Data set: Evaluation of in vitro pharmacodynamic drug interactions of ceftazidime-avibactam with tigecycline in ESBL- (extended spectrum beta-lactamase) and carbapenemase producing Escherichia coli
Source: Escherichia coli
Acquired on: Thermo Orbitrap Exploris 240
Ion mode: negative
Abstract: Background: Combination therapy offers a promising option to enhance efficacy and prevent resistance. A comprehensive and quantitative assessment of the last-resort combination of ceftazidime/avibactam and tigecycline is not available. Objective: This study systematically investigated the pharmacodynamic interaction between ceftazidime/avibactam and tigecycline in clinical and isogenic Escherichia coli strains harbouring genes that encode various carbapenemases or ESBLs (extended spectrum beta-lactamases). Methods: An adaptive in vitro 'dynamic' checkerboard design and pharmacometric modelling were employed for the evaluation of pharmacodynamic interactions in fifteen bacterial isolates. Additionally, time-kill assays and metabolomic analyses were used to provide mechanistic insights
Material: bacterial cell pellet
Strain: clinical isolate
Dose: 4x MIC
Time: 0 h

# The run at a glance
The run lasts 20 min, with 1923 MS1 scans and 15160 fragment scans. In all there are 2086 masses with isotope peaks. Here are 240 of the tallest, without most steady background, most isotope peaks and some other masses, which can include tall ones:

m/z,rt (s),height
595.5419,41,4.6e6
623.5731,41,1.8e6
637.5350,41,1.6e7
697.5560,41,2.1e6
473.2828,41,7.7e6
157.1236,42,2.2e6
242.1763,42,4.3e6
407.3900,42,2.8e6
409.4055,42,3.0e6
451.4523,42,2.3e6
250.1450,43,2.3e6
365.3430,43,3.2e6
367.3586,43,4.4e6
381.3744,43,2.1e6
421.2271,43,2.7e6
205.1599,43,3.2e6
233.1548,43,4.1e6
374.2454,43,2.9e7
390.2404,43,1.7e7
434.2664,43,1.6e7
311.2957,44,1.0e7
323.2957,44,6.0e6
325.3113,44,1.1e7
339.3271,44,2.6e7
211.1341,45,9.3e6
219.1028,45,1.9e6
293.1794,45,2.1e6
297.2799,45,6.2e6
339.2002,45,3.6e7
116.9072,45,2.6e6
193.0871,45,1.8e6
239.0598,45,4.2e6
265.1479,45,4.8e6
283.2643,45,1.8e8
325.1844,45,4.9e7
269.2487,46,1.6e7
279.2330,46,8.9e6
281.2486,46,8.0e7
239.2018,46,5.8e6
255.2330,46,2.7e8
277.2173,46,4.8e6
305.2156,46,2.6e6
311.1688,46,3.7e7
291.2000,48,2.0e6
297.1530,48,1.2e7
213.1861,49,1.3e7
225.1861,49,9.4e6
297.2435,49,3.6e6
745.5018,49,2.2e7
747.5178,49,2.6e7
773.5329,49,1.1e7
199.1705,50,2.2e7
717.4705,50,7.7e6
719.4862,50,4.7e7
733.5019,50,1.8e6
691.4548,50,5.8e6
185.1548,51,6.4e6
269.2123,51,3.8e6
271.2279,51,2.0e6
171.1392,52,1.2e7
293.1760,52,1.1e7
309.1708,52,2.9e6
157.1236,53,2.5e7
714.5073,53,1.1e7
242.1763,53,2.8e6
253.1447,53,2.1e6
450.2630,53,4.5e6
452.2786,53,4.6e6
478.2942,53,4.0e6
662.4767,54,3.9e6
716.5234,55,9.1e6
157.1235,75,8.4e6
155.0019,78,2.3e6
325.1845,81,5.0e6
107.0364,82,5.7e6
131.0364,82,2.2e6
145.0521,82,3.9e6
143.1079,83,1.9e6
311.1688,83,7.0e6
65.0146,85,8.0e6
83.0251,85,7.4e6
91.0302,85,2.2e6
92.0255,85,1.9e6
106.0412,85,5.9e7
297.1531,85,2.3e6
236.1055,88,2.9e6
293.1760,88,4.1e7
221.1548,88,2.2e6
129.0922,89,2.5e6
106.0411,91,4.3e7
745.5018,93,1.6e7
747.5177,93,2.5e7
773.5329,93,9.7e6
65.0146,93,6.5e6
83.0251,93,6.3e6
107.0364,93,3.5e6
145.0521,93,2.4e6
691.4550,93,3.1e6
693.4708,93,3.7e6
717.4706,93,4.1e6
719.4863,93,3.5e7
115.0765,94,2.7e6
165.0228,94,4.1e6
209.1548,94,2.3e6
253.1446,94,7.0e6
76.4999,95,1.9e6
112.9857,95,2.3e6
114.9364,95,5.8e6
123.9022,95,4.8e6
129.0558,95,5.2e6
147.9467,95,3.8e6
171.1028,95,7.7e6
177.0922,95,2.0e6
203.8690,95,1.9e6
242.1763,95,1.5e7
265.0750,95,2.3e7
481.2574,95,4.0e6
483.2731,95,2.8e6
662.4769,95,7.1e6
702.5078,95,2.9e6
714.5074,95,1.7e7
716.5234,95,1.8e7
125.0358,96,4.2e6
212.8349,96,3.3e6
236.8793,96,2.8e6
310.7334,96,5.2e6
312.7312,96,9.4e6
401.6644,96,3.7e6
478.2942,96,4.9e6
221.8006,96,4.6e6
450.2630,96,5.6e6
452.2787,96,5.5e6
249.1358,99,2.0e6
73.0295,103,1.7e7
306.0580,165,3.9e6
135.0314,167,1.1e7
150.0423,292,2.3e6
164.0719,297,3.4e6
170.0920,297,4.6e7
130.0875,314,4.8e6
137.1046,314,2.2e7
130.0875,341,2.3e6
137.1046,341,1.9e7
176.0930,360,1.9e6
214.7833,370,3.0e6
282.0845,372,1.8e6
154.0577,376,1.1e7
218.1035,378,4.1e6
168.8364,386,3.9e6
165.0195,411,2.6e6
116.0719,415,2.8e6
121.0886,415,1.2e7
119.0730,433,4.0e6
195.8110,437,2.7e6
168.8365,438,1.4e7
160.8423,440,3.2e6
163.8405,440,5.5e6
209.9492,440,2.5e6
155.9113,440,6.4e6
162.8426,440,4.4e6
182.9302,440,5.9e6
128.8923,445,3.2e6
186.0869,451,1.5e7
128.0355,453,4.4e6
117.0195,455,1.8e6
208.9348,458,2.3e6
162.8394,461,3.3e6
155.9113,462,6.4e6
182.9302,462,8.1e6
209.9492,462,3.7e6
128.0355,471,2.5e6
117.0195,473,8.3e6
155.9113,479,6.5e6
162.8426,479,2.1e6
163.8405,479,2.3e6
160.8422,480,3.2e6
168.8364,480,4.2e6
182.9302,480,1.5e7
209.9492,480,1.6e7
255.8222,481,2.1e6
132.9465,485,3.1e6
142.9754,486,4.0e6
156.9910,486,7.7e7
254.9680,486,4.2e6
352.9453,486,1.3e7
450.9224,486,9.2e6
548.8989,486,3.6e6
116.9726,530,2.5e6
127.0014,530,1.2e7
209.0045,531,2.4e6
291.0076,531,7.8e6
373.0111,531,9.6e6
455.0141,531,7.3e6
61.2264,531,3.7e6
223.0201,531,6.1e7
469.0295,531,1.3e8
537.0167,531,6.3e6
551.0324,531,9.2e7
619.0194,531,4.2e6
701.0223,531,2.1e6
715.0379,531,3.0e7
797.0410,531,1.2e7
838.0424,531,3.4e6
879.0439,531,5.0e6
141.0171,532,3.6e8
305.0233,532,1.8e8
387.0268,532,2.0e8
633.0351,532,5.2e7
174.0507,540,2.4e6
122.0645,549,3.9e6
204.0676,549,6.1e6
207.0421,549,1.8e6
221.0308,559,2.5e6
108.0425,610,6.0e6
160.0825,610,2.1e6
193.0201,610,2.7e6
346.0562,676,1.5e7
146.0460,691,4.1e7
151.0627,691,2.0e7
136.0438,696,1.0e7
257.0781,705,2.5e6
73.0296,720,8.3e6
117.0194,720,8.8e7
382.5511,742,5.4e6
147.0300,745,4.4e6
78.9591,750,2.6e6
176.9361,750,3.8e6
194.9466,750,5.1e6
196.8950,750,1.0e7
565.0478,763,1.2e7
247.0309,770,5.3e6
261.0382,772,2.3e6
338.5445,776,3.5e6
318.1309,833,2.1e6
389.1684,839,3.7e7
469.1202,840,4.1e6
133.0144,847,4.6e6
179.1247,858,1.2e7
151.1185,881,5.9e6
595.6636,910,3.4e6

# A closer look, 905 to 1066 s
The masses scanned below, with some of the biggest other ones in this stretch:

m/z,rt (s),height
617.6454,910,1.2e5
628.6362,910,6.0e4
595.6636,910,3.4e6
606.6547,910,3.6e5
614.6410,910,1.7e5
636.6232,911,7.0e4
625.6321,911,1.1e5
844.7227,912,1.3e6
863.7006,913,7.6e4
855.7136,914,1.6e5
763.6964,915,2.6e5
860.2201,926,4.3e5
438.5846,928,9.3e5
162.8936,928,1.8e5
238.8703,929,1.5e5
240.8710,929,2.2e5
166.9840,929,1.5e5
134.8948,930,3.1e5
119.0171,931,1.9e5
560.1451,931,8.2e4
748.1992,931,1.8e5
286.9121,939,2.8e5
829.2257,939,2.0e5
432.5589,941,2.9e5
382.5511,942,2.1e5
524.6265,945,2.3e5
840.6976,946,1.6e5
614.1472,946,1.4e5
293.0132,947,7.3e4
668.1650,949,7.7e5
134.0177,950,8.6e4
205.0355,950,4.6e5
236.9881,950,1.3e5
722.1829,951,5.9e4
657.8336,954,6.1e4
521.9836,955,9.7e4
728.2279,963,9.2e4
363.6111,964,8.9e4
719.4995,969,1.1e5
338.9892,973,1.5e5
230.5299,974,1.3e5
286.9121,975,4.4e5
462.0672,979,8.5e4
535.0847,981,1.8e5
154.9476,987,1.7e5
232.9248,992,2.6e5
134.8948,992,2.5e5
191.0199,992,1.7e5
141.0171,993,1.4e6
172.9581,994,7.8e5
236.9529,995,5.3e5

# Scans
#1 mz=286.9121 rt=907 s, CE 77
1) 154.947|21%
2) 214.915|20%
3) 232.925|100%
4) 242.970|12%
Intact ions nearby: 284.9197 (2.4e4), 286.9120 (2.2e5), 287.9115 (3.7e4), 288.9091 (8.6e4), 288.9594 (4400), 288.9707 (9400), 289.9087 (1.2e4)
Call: Likely inorganic or metal-containing ion. This scan alone may not settle the call. Confidence 0.78.

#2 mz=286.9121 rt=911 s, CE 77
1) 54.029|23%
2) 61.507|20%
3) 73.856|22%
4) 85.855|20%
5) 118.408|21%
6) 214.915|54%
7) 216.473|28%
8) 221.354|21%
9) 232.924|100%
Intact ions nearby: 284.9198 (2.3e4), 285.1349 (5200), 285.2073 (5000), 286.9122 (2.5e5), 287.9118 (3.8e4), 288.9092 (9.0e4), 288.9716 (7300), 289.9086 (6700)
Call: Likely inorganic or metal-containing ion. This scan alone may not settle the call. Confidence 0.78.

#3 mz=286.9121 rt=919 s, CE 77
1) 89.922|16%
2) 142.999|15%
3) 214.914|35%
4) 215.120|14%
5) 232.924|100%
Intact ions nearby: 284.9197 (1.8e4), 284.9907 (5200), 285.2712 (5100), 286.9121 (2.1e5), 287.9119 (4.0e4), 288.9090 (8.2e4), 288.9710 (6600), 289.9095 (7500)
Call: Likely inorganic or metal-containing ion. Confidence 0.65.

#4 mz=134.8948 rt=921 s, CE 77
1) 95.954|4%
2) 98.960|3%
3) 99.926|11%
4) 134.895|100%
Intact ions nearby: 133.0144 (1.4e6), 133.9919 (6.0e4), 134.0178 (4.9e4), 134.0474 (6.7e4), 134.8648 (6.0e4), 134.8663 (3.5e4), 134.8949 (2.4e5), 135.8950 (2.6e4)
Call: Likely inorganic or metal-containing ion. This scan alone may not settle the call. Confidence 0.78.

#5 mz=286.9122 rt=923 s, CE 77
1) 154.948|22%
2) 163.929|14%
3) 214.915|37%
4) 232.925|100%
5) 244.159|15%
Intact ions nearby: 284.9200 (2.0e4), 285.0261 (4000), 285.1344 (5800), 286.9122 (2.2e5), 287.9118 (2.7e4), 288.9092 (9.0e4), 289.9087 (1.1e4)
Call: Likely inorganic or metal-containing ion. Confidence 0.65.

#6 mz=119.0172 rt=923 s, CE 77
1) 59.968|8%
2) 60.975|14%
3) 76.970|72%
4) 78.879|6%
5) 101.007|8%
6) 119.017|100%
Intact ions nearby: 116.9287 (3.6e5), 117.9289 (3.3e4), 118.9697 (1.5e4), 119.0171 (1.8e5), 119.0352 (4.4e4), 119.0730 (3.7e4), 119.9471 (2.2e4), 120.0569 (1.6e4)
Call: Ion formula probably C4H7O2S-. Confidence 0.51. Class: Sulfonyls.
Fragment ions: 60.975: CHOS- (loss of C3H6O); 76.970: CHO2S- (loss of C3H6); 101.007: C4H5OS- (loss of H2O); 119.017: precursor

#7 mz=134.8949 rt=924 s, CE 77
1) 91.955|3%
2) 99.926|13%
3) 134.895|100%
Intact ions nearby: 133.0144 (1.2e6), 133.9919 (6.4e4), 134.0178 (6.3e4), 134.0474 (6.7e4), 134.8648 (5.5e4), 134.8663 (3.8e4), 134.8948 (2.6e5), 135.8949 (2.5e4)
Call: Likely inorganic or metal-containing ion. This scan alone may not settle the call. Confidence 0.78.

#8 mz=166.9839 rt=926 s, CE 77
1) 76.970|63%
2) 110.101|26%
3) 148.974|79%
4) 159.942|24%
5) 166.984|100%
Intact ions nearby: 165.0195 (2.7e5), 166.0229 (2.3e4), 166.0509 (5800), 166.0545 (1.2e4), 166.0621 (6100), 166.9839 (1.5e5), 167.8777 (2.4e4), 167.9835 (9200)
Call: Likely inorganic or metal-containing ion. Confidence 0.65.

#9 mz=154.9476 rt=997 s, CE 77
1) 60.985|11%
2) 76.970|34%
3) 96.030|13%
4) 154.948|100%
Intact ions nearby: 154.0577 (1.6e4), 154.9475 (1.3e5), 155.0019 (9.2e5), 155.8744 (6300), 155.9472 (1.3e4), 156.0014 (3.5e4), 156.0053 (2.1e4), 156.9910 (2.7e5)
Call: Ion formula probably C2H3O4S2-. This scan alone may not settle the call. Confidence 0.87. The spectrum may be mixed.
Fragment ions: 76.970: CHO2S- (loss of CH2O2S); 154.948: precursor

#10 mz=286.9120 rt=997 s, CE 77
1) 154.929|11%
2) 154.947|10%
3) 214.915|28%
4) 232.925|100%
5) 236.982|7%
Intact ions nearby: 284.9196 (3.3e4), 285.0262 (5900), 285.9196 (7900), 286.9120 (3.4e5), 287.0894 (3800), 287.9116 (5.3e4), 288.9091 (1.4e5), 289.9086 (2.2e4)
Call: Likely inorganic or metal-containing ion. This scan alone may not settle the call. Confidence 0.78.

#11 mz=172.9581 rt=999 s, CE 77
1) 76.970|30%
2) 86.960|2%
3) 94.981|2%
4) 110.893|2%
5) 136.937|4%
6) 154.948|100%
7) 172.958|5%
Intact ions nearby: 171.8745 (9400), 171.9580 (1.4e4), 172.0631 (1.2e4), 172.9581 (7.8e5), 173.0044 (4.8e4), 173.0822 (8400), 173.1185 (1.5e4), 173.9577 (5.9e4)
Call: Ion formula probably C2H5O5S2-. Another ion of the same compound would help confirm this. Confidence 0.67.
Fragment ions: 76.970: CHO2S- (loss of CH4O3S); 136.937: C2HO3S2- (loss of 2 H2O); 154.948: C2H3O4S2- (loss of H2O); 172.958: precursor

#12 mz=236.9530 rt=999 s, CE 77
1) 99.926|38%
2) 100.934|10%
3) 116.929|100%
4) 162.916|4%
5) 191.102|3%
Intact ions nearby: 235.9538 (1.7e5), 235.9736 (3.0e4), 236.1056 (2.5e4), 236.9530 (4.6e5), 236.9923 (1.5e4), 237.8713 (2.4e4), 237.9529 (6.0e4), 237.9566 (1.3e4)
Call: Likely inorganic or metal-containing ion. This scan alone may not settle the call. Confidence 0.78.

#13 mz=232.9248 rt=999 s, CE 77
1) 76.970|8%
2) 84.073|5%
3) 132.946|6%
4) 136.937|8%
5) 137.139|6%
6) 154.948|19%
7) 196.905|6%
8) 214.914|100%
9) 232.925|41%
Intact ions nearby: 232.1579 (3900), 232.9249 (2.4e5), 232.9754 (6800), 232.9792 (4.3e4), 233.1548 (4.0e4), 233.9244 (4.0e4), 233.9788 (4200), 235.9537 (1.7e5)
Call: Likely inorganic or metal-containing ion. Confidence 0.80.

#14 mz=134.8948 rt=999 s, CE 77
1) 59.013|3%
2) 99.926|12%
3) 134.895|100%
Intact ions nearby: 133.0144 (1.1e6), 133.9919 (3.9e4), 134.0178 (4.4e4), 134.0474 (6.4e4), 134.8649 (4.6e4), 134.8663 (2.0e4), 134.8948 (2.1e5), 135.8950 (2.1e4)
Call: Likely inorganic or metal-containing ion. This scan alone may not settle the call. Confidence 0.78.

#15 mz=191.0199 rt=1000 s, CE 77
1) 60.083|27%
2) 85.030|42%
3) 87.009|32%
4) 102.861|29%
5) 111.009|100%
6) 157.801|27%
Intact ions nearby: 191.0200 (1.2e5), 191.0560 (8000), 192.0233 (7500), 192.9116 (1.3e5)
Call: Tentatively Citric acid, O=C(O)CC(O)(CC(=O)O)C(=O)O (C6H8O7, [M-H]-). Confidence 0.51. Class: Carboxylic acids and derivatives.
Ranked candidates for C6H8O7 [M-H]-: 51% Citric acid, O=C(O)CC(O)(CC(=O)O)C(=O)O; 49% not listed
Fragment ions: 85.030: C4H5O2-; 87.009: C3H3O3-; 111.009: C5H3O3- (loss of CH4O4)

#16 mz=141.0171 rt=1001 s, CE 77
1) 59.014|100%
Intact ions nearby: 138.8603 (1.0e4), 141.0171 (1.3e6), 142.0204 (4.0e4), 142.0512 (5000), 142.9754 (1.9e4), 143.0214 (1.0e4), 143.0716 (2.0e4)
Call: Ion formula probably C4H6NaO4-. Another ion of the same compound would help confirm this. Confidence 0.83.
Fragment ions: 59.014: C2H3O2- (loss of C2H3NaO2)

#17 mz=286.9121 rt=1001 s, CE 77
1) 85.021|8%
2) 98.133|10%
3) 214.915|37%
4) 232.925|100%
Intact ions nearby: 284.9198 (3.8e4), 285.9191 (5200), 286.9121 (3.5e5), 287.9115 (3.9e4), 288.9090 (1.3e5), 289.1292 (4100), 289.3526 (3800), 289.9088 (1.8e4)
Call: Likely inorganic or metal-containing ion. This scan alone may not settle the call. Confidence 0.78.

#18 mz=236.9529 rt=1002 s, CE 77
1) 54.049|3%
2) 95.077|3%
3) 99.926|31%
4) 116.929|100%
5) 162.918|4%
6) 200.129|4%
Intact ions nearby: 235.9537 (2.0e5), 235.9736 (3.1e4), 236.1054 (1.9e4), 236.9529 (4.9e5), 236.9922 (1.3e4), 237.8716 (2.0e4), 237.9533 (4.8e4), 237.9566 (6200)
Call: Likely inorganic or metal-containing ion. This scan alone may not settle the call. Confidence 0.78.

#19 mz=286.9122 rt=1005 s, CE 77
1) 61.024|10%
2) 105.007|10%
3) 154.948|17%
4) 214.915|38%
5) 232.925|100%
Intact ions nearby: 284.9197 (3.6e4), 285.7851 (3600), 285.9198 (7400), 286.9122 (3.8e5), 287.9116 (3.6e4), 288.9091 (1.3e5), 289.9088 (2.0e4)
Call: Likely inorganic or metal-containing ion. This scan alone may not settle the call. Confidence 0.78.

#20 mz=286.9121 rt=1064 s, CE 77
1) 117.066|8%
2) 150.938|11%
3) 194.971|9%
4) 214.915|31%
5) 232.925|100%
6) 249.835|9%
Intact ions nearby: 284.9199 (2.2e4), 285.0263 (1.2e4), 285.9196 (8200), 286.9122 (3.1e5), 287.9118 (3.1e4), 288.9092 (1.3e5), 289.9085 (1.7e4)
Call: Likely inorganic or metal-containing ion. This scan alone may not settle the call. Confidence 0.78.

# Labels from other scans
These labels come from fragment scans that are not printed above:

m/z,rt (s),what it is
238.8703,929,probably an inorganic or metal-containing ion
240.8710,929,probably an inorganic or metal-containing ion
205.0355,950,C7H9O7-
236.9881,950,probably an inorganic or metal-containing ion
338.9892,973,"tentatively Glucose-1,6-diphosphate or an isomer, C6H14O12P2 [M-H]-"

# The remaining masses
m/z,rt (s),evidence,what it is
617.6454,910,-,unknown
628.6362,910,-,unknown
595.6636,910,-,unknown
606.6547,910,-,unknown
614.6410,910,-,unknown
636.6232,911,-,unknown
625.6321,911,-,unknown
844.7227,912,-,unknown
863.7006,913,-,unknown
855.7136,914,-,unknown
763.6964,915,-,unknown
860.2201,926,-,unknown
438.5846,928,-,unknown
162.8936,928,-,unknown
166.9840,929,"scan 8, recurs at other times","probably an inorganic or metal-containing ion (perhaps background, or a peak's tail)"
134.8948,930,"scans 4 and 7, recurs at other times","probably an inorganic or metal-containing ion (perhaps background, or a peak's tail)"
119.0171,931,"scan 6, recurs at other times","tentatively C4H7O2S- (perhaps background, or a peak's tail)"
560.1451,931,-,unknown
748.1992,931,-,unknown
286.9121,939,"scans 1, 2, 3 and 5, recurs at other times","probably an inorganic or metal-containing ion (perhaps background, or a peak's tail)"
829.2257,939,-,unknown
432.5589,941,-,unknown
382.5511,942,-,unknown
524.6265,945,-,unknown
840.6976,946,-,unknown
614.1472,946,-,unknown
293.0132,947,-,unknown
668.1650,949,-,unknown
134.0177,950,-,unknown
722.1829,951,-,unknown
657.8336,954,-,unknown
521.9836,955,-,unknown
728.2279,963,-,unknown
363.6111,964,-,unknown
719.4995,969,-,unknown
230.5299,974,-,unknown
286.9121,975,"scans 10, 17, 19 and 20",probably an inorganic or metal-containing ion
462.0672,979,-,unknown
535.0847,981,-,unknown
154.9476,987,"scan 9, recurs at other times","tentatively C2H3O4S2- (the spectrum may be mixed) (perhaps background, or a peak's tail)"
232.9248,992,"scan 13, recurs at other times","probably an inorganic or metal-containing ion (perhaps background, or a peak's tail)"
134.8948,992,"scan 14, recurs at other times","probably an inorganic or metal-containing ion (perhaps background, or a peak's tail)"
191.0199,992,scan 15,"tentatively Citric acid, C6H8O7 [M-H]-"
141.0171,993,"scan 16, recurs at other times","tentatively C4H6NaO4- (perhaps background, or a peak's tail)"
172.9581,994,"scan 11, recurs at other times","tentatively C2H5O5S2- (perhaps background, or a peak's tail)"
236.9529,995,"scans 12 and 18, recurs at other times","probably an inorganic or metal-containing ion (perhaps background, or a peak's tail)"